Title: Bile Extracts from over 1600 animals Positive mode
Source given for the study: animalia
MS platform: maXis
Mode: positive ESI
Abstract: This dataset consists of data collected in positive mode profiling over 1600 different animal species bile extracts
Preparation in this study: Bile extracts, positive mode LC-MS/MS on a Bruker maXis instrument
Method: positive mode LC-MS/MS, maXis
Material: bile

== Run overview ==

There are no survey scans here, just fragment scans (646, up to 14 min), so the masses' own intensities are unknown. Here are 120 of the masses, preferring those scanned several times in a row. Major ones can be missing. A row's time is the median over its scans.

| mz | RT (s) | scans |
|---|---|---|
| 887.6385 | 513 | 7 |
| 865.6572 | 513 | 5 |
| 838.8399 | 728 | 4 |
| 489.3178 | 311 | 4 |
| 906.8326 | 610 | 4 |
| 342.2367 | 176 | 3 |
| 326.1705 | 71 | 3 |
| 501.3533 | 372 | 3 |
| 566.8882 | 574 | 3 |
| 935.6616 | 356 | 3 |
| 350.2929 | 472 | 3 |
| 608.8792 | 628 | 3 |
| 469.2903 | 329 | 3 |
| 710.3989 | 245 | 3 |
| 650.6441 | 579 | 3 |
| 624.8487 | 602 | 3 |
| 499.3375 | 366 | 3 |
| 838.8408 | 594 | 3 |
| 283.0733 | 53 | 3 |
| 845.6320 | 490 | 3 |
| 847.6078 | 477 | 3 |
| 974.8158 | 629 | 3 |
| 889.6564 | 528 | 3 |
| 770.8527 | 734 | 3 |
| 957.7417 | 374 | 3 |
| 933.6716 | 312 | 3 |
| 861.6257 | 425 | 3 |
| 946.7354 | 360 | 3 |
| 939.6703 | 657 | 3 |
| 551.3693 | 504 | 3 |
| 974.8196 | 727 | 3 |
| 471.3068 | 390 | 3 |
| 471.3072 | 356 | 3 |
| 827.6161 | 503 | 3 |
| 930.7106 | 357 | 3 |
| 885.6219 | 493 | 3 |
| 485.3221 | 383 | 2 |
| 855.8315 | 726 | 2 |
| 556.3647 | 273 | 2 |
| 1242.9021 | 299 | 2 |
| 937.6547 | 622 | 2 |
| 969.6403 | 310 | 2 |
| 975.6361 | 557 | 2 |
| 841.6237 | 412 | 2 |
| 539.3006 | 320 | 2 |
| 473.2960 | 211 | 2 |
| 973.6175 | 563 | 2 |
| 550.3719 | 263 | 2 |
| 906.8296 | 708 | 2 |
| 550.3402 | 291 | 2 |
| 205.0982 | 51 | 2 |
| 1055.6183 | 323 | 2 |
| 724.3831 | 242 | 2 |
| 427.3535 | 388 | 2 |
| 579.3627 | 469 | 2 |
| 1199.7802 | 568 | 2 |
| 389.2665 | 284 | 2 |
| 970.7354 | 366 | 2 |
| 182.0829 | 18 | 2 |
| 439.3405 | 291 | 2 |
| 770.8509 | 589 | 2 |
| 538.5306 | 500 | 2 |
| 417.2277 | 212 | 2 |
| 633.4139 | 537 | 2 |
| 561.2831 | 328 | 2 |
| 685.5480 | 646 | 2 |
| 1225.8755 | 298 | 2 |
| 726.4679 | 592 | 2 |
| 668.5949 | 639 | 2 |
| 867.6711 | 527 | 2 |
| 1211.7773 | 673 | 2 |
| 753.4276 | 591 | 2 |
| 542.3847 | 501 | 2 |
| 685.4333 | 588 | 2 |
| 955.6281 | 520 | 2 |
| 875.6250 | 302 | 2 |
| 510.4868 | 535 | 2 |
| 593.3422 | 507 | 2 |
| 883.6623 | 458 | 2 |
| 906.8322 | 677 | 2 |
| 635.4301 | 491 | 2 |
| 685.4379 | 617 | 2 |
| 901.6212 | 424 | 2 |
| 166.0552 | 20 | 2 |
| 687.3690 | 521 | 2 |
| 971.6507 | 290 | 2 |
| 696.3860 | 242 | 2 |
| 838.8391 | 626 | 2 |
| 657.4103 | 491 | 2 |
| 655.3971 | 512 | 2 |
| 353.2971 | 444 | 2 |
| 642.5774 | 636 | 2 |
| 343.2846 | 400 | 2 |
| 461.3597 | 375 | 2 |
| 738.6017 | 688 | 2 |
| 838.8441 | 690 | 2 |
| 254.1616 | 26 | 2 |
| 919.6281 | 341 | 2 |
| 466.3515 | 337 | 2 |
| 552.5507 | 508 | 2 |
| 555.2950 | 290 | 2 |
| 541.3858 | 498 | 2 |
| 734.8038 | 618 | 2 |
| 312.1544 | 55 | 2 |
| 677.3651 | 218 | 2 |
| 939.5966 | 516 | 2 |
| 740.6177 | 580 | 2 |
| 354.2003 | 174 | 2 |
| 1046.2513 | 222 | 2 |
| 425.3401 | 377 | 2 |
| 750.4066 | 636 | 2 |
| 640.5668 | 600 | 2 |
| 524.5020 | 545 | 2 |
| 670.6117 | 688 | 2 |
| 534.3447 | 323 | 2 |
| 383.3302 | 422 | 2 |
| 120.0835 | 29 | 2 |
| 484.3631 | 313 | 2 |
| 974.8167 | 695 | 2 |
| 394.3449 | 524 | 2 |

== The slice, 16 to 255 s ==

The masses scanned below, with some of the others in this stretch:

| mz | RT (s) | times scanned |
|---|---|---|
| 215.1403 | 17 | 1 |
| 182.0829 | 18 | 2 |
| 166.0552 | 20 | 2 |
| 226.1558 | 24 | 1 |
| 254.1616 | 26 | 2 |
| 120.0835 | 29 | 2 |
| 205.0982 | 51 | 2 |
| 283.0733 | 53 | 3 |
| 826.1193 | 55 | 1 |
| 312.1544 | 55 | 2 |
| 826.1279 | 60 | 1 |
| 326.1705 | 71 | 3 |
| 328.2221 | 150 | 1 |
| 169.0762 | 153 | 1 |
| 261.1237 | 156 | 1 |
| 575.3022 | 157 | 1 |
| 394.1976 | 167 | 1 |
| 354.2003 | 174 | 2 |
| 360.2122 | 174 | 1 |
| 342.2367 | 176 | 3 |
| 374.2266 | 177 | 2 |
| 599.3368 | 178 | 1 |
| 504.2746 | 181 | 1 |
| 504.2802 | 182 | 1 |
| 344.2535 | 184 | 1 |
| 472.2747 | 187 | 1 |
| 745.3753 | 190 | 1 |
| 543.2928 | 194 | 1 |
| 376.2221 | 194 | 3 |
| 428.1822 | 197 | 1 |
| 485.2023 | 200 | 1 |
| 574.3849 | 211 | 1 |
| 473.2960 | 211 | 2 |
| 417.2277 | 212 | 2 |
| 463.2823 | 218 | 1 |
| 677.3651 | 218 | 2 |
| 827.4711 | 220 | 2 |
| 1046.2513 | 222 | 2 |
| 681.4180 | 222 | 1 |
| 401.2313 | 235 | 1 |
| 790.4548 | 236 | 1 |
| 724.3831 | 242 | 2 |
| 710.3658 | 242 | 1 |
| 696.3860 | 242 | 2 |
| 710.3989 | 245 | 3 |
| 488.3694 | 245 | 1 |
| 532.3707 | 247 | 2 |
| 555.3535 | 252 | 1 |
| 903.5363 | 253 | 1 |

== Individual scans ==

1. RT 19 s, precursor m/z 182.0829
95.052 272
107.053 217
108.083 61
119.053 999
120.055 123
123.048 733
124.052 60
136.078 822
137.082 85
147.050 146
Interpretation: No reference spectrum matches. Candidate ion formulas, none certain: C6H16NO3S+ 0.40. Losses from the precursor: CH2O2 to 136.078, C2H5NO2 to 107.053.

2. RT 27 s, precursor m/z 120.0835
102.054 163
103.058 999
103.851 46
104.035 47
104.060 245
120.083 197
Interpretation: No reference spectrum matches. Candidate ion formulas, none certain: C5H14NS+ 0.51. Top candidate: [M+H]+ of C5H13NS. Losses from the precursor: NH3 to 103.058.

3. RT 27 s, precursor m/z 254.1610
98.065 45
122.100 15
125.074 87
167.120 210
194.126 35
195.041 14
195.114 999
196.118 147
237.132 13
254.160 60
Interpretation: Tentatively Verpacamide A, NC(N)=NCCCC1NC(=O)C2CCCN2C1=O or a related isomer (C11H19N5O2, [M+H]+). This scan alone may not settle the call. Estimated probability 0.57.
Fragment ions:
- 195.114 = C10H15N2O2+ loss of CH5N3
- 254.160 = C11H20N5O2+ precursor

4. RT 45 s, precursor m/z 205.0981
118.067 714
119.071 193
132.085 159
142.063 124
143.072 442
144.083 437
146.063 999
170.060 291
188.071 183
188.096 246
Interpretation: Ion formula probably C11H13N2O2+. This scan alone may not settle the call. Much of the strong signal is not assigned to this ion.

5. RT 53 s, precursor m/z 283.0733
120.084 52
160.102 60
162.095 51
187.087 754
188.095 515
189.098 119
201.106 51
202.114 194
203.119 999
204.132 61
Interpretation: Ion formula probably C12H15N2O4S+. Estimated probability 0.78.
Chance of each structure for C12H14N2O4S [M+H]+:
- Bufothionine, C[N+]1(C)CCc2c[nH]c3ccc(OS(=O)(=O)[O-])c1c23, p=39%
- none of these, p=61%
Fragment ions:
- 187.087 = C11H11N2O+ loss of CH4O3S
- 203.119 = C12H15N2O+ loss of SO3

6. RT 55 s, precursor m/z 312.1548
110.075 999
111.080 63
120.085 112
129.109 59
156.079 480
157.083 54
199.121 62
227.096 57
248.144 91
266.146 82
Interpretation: C14H22N3O5+; most likely C14H21N3O5 as [M+H]+. No structure assigned. Much of the strong signal is not assigned to this ion.

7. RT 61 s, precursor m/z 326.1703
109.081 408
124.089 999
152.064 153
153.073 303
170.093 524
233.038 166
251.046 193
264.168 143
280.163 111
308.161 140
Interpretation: Ion formula probably C15H24N3O5+. Estimated probability 0.55.
Fragment ions:
- 170.093 = C7H12N3O2+
- 308.161 = C15H22N3O4+ loss of H2O

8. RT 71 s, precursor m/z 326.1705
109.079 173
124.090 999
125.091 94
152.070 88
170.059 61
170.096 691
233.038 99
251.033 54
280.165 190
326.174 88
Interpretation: C15H24N3O5+; most likely C15H23N3O5 as [M+H]+. No structure assigned. Estimated probability 0.79. Likely class: Carboxylic acids and derivatives.
Chance of each structure for C15H23N3O5 [M+H]+:
- Cn1cnc(CC(NC(=O)CCCCCCC(=O)O)C(=O)O)c1 (in silico), p=12%
- none of these, p=88%
Fragment ions:
- 152.070 = C8H10NO2+
- 170.059 = C11H8NO+
- 170.096 = C12H12N+
- 280.165 = C14H22N3O3+ loss of CH2O2
- 326.174 = C15H24N3O5+ precursor

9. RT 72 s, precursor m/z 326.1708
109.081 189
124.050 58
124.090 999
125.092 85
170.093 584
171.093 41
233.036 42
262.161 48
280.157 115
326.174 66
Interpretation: Ion formula probably C15H24N3O5+. Estimated probability 0.55. Likely class: Carboxylic acids and derivatives.
Fragment ions:
- 124.050 = C5H6N3O+
- 170.093 = C7H12N3O2+
- 171.093 = C11H11N2+
- 326.174 = C15H24N3O5+ precursor

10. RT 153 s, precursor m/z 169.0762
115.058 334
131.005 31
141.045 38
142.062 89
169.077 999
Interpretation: Ion formula C11H9N2+; adduct and structure open. This scan alone may not settle the call.

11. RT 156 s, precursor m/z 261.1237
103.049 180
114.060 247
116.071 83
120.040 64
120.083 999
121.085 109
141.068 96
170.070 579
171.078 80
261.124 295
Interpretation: C14H17N2O3+; most likely C14H16N2O3 as [M+H]+. No structure assigned. Much of the strong signal is not assigned to this ion.

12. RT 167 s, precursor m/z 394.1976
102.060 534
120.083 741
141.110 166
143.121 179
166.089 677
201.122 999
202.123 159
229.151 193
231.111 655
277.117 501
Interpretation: Ion formula probably C19H28N3O6+. The call may need more than this one scan.

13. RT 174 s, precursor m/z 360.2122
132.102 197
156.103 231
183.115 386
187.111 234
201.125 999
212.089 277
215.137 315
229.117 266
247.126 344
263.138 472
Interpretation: Ion formula probably C16H30N3O6+. Estimated probability 0.73.
Chance of each structure for C16H29N3O6 [M+H]+:
- Asp-Ile-Leu, CCC(C)C(NC(=O)C(N)CC(=O)O)C(=O)NC(CC(C)C)C(=O)O, p=10%
- Leu-Asp-Leu, CC(C)CC(N)C(=O)NC(CC(=O)O)C(=O)NC(CC(C)C)C(=O)O, p=10%
- Asp-Leu-Leu, CC(C)CC(NC(=O)C(CC(C)C)NC(=O)C(N)CC(=O)O)C(=O)O, p=8%
- Asp-Ile-Ile, CCC(C)C(NC(=O)C(NC(=O)C(N)CC(=O)O)C(C)CC)C(=O)O, p=8%
- Leu-Asp-Ile, CCC(C)C(NC(=O)C(CC(=O)O)NC(=O)C(N)CC(C)C)C(=O)O, p=3%
- none of these, p=61%
Fragment ions:
- 132.102 = C6H14NO2+
- 156.103 = C8H14NO2+
- 183.115 = C9H15N2O2+
- 201.125 = C9H17N2O3+
- 212.089 = C5H14N3O6+
- 229.117 = C10H17N2O4+

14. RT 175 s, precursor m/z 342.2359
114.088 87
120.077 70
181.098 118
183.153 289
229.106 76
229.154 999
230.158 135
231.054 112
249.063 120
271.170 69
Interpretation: Tentatively diprotin A, CCC(C)C(N)C(=O)N1CCCC1C(=O)NC(C(=O)O)C(C)CC or a related isomer (C17H31N3O4, [M+H]+). This scan alone may not settle the call. Estimated probability 0.52.
Chance of each structure for C17H31N3O4 [M+H]+:
- diprotin A, CCC(C)C(N)C(=O)N1CCCC1C(=O)NC(C(=O)O)C(C)CC, p=36%
- CCC(C)C(N)C(=O)N1CCC(C(=O)NC(C(=O)O)C(C)C)CC1, p=4%
- Ile-Pro-Leu, CCC(C)C(N)C(=O)N1CCCC1C(=O)NC(CC(C)C)C(=O)O, p=3%
- Leu-Pro-Ile, CCC(C)C(NC(=O)C1CCCN1C(=O)C(N)CC(C)C)C(=O)O, p=3%
- none of these, p=54%
Fragment ions:
- 120.077 = C3H10N3O2+
- 181.098 = C9H13N2O2+
- 229.154 = C11H21N2O3+

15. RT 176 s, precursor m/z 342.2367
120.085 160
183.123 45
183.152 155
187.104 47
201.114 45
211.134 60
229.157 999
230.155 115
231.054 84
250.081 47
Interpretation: Tentatively diprotin A, CCC(C)C(N)C(=O)N1CCCC1C(=O)NC(C(=O)O)C(C)CC or a related isomer (C17H31N3O4, [M+H]+). This scan alone may not settle the call. Estimated probability 0.53.
Chance of each structure for C17H31N3O4 [M+H]+:
- diprotin A, CCC(C)C(N)C(=O)N1CCCC1C(=O)NC(C(=O)O)C(C)CC, p=36%
- CCC(C)C(N)C(=O)N1CCC(C(=O)NC(C(=O)O)C(C)C)CC1, p=4%
- Ile-Pro-Leu, CCC(C)C(N)C(=O)N1CCCC1C(=O)NC(CC(C)C)C(=O)O, p=3%
- Leu-Pro-Ile, CCC(C)C(NC(=O)C1CCCN1C(=O)C(N)CC(C)C)C(=O)O, p=3%
- none of these, p=54%
Fragment ions:
- 201.114 = C10H17O4+
- 211.134 = C12H19O3+
- 230.155 = C15H20NO+

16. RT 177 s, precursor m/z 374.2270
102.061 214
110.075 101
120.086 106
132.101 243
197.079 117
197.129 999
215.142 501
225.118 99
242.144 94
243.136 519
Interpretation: C17H32N3O6+; most likely C17H31N3O6 as [M+H]+. No structure assigned. Estimated probability 0.71.
Chance of each structure for C17H31N3O6 [M+H]+:
- CC(C)CC(NC(=O)C(CC(C)C)NC(=O)CCC(N)C(=O)O)C(=O)O, p=34%
- Glu-Ile-Leu, CCC(C)C(NC(=O)C(N)CCC(=O)O)C(=O)NC(CC(C)C)C(=O)O, p=6%
- Glu-Leu-Ile, CCC(C)C(NC(=O)C(CC(C)C)NC(=O)C(N)CCC(=O)O)C(=O)O, p=5%
- Glu-Leu-Leu, CC(C)CC(NC(=O)C(CC(C)C)NC(=O)C(N)CCC(=O)O)C(=O)O, p=5%
- none of these, p=50%
Fragment ions:
- 197.079 = C5H13N2O6+
- 197.129 = C10H17N2O2+
- 215.142 = C15H19O+
- 243.136 = C11H19N2O4+

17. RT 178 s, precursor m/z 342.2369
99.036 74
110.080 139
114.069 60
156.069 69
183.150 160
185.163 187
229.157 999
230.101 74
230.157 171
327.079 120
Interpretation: Tentatively diprotin A, CCC(C)C(N)C(=O)N1CCCC1C(=O)NC(C(=O)O)C(C)CC or a related isomer (C17H31N3O4, [M+H]+). Estimated probability 0.59.
Chance of each structure for C17H31N3O4 [M+H]+:
- diprotin A, CCC(C)C(N)C(=O)N1CCCC1C(=O)NC(C(=O)O)C(C)CC, p=47%
- none of these, p=53%
Fragment ions:
- 183.150 = C10H19N2O+
- 229.157 = C11H21N2O3+
- 230.157 = C15H20NO+

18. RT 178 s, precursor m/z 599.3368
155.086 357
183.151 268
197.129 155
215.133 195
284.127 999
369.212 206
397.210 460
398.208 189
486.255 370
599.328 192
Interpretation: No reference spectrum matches. Formula: undetermined. By mass alone: 155.086 C12H11+.

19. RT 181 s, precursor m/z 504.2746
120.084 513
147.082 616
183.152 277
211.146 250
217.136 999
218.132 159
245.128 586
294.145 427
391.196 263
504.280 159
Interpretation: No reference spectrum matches. Formula: undetermined.

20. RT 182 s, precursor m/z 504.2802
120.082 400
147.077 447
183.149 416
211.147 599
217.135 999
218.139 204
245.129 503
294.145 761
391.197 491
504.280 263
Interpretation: C25H38N5O6+; most likely C25H37N5O6 as [M+H]+. No structure assigned. Estimated probability 0.76.
Chance of each structure for C25H37N5O6 [M+H]+:
- CC(C)CC(N)C(=O)N1CCCC1C(=O)NC(Cc1ccccc1)C(=O)NC(CCC(N)=O)C(=O)O (in silico), p=12%
- none of these, p=88%
Fragment ions:
- 120.082 = C8H10N+
- 147.077 = C5H11N2O3+
- 183.149 = C10H19N2O+
- 211.147 = C16H19+
- 217.135 = C13H17N2O+
- 245.129 = C14H17N2O2+
- 294.145 = C14H20N3O4+
- 391.197 = C19H27N4O5+
- 504.280 = C25H38N5O6+ precursor

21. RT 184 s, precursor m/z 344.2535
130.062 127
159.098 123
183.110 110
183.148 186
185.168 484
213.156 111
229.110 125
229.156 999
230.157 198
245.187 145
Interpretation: Ion formula probably C17H34N3O4+. This scan alone may not settle the call. Estimated probability 0.78.
Chance of each structure for C17H33N3O4 [M+H]+:
- Leu-Val-Ile, CCC(C)C(NC(=O)C(NC(=O)C(N)CC(C)C)C(C)C)C(=O)O, p=11%
- Ile-Val-Ile, CCC(C)C(N)C(=O)NC(C(=O)NC(C(=O)O)C(C)CC)C(C)C, p=8%
- Ile-Val-Leu, CCC(C)C(N)C(=O)NC(C(=O)NC(CC(C)C)C(=O)O)C(C)C, p=6%
- Leu-Val-Leu, CC(C)CC(N)C(=O)NC(C(=O)NC(CC(C)C)C(=O)O)C(C)C, p=5%
- Val-Ile-Ile, CCC(C)C(NC(=O)C(NC(=O)C(N)C(C)C)C(C)CC)C(=O)O, p=4%
- none of these, p=66%
Fragment ions:
- 130.062 = C4H8N3O2+
- 183.148 = C10H19N2O+
- 229.156 = C11H21N2O3+
- 245.187 = C12H25N2O3+ loss of C5H9NO

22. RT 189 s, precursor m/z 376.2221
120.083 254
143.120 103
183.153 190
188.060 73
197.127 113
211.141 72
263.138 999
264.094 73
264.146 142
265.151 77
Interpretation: Ion formula probably C20H30N3O4+. Estimated probability 0.56.
Chance of each structure for C20H29N3O4 [M+H]+:
- Ile-Pro-Phe, CCC(C)C(N)C(=O)N1CCCC1C(=O)NC(Cc1ccccc1)C(=O)O, p=39%
- Leu-Pro-Phe, CC(C)CC(N)C(=O)N1CCCC1C(=O)NC(Cc1ccccc1)C(=O)O, p=4%
- none of these, p=57%
Fragment ions:
- 143.120 = C7H15N2O+
- 263.138 = C14H19N2O3+

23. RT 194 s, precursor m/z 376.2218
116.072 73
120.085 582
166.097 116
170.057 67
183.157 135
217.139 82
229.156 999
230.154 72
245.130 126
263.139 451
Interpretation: C20H30N3O4+; most likely C20H29N3O4 as [M+H]+. No structure assigned. Estimated probability 0.77.
Chance of each structure for C20H29N3O4 [M+H]+:
- Phe-Pro-Ile, CCC(C)C(NC(=O)C1CCCN1C(=O)C(N)Cc1ccccc1)C(=O)O, p=40%
- CC(C)C(NC(=O)C1CCN(C(=O)C(N)Cc2ccccc2)CC1)C(=O)O, p=7%
- COC(=O)C(NC(=O)C1CCCN1C(=O)C(N)Cc1ccccc1)C(C)C (in silico), p=3%
- none of these, p=50%
Fragment ions:
- 116.072 = C5H10NO2+
- 166.097 = C8H12N3O+
- 170.057 = C6H8N3O3+
- 229.156 = C11H21N2O3+
- 230.154 = C15H20NO+
- 245.130 = C14H17N2O2+
- 263.139 = C14H19N2O3+

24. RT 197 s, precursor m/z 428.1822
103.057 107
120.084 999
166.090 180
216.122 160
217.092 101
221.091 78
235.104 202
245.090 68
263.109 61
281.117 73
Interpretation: Ion formula probably C22H26N3O6+. This scan alone may not settle the call. Much of the strong signal is not assigned to this ion.

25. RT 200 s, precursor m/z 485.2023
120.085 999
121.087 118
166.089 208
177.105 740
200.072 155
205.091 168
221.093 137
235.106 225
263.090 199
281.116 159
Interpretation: C24H29N4O7+; most likely C24H28N4O7 as [M+H]+. No structure assigned. Much of the strong signal is not assigned to this ion.

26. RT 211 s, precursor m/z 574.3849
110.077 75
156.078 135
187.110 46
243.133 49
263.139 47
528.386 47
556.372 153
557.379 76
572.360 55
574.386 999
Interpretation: Ion formula probably C32H52N3O6+. Estimated probability 0.76.
Fragment ions:
- 156.078 = C6H10N3O2+
- 187.110 = C8H15N2O3+
- 243.133 = C11H19N2O4+
- 263.139 = C14H19N2O3+
- 528.386 = C31H50N3O4+ loss of CH2O2
- 556.372 = C32H50N3O5+ loss of H2O
- 574.386 = C32H52N3O6+ precursor

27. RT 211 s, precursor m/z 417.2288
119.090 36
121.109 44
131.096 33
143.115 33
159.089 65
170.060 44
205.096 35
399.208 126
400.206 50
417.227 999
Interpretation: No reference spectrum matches. Formula: undetermined. Losses from the precursor: NH3 to 400.206.

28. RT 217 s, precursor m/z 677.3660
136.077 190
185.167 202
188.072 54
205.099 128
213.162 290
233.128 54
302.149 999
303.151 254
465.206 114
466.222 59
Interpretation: C36H49N6O7+; most likely C36H48N6O7 as [M+H]+. No structure assigned. This scan alone may not settle the call. Estimated probability 0.90.
Chance of each structure for C36H48N6O7 [M+H]+:
- CCC(C)C(N)C(=O)NC(C(=O)NC(Cc1ccc(O)cc1)C(=O)N1CCCC1C(=O)NC(Cc1c[nH]c2ccccc12)C(=O)O)C(C)C, p=16%
- CCC(C)C(NC(=O)C(N)C(C)C)C(=O)NC(Cc1ccc(O)cc1)C(=O)N1CCCC1C(=O)NC(Cc1c[nH]c2ccccc12)C(=O)O (in silico), p=11%
- none of these, p=73%
Fragment ions:
- 136.077 = C8H10NO+
- 188.072 = C11H10NO2+
- 205.099 = C11H13N2O2+
- 213.162 = C11H21N2O2+
- 465.206 = C26H29N2O6+
- 466.222 = C27H32NO6+

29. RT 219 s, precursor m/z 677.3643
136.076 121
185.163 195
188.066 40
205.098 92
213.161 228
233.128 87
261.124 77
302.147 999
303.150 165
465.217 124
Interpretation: C36H49N6O7+; most likely C36H48N6O7 as [M+H]+. No structure assigned. Estimated probability 0.93.
Chance of each structure for C36H48N6O7 [M+H]+:
- CCC(C)C(N)C(=O)NC(C(=O)NC(Cc1ccc(O)cc1)C(=O)N1CCCC1C(=O)NC(Cc1c[nH]c2ccccc12)C(=O)O)C(C)C, p=20%
- CCC(C)C(NC(=O)C(N)C(C)C)C(=O)NC(Cc1ccc(O)cc1)C(=O)N1CCCC1C(=O)NC(Cc1c[nH]c2ccccc12)C(=O)O (in silico), p=13%
- none of these, p=67%
Fragment ions:
- 136.076 = C8H10NO+
- 188.066 = C6H10N3O4+
- 205.098 = C11H13N2O2+
- 213.161 = C11H21N2O2+
- 261.124 = C14H17N2O3+
- 302.147 = C11H20N5O5+
- 465.217 = C25H29N4O5+

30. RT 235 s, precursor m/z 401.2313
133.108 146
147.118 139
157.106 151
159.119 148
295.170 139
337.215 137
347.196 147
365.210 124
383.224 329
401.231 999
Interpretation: Ion formula C24H33O5+; adduct and structure open.

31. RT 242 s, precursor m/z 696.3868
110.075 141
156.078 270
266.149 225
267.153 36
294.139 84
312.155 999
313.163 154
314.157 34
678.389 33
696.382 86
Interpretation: C38H54N3O9+; most likely C38H53N3O9 as [M+H]+. No structure assigned. Estimated probability 0.87. Likely class: Steroids and steroid derivatives.
Chance of each structure for C38H53N3O9 [M+H]+:
- CC12CCC3C(CCC4CC(OC(=O)CCCCCCC(=O)NC(Cc5c[nH]cn5)C(=O)O)CCC43CO)C1(O)CCC2c1ccc(=O)oc1, p=26%
- CC12CCC(OC(=O)CCCCCCC(=O)NC(Cc3c[nH]cn3)C(=O)O)CC1CCC1C2C(O)CC2(C)C(c3ccc(=O)oc3)CCC12O (in silico), p=7%
- CC12CCC3C(CCC4CC(OC(=O)C(N)Cc5cncn5C(=O)CCCCCCC(=O)O)CCC43CO)C1(O)CCC2c1ccc(=O)oc1, p=5%
- none of these, p=62%
Fragment ions:
- 266.149 = C13H20N3O3+
- 312.155 = C14H22N3O5+
- 696.382 = C38H54N3O9+ precursor

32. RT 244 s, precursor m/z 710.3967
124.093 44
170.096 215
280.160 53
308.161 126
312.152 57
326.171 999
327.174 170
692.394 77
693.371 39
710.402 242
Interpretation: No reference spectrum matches. Candidate ion formulas, none certain: C39H56N3O9+ 0.12.

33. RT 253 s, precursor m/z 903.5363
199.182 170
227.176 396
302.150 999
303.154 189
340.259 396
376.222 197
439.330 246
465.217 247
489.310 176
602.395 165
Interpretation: Ion formula probably C48H71N8O9+. Estimated probability 0.69.
Fragment ions:
- 199.182 = C11H23N2O+
- 302.150 = C16H20N3O3+

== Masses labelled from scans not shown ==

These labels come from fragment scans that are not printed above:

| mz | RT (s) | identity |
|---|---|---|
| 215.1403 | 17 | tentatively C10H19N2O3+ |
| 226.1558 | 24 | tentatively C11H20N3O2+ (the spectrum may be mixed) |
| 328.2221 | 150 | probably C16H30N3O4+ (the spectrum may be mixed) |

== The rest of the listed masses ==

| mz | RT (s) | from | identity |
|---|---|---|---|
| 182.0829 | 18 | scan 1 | not assigned |
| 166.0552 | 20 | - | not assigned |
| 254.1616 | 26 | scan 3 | tentatively Verpacamide A or an isomer, C11H19N5O2 [M+H]+ |
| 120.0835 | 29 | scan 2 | not assigned |
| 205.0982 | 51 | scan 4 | tentatively C11H13N2O2+ (the spectrum may be mixed) |
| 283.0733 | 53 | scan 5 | tentatively C12H15N2O4S+ |
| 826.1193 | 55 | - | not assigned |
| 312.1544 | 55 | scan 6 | probably C14H21N3O5 [M+H]+ (the spectrum may be mixed) |
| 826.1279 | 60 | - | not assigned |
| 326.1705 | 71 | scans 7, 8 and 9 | probably C15H23N3O5 [M+H]+ |
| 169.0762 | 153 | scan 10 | probably C11H9N2+ |
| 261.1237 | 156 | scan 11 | probably C14H16N2O3 [M+H]+ (the spectrum may be mixed) |
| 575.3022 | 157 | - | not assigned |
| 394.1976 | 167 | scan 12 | tentatively C19H28N3O6+ |
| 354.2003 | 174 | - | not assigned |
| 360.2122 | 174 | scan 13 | tentatively C16H30N3O6+ |
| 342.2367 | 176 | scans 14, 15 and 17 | tentatively diprotin A or an isomer, C17H31N3O4 [M+H]+ |
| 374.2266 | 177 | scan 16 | probably C17H31N3O6 [M+H]+ |
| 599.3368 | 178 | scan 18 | not assigned |
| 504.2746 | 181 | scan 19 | not assigned |
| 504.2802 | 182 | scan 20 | probably C25H37N5O6 [M+H]+ |
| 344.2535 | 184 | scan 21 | tentatively C17H34N3O4+ |
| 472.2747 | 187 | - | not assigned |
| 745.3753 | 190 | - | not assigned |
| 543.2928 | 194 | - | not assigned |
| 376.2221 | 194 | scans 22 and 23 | probably C20H29N3O4 [M+H]+ |
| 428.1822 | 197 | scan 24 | tentatively C22H26N3O6+ (the spectrum may be mixed) |
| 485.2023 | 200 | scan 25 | probably C24H28N4O7 [M+H]+ (the spectrum may be mixed) |
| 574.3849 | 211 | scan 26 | tentatively C32H52N3O6+ |
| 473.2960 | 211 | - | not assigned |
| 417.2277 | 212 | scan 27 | not assigned |
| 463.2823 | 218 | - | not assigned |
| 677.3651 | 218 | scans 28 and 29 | probably C36H48N6O7 [M+H]+ |
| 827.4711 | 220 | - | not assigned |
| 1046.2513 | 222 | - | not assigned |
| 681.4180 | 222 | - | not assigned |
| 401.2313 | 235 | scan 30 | probably C24H33O5+ |
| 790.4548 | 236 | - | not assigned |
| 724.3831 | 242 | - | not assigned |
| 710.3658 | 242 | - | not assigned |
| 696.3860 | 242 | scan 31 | probably C38H53N3O9 [M+H]+ |
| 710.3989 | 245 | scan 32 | not assigned |
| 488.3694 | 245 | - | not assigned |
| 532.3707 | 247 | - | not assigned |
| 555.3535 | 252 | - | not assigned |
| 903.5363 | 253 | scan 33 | tentatively C48H71N8O9+ |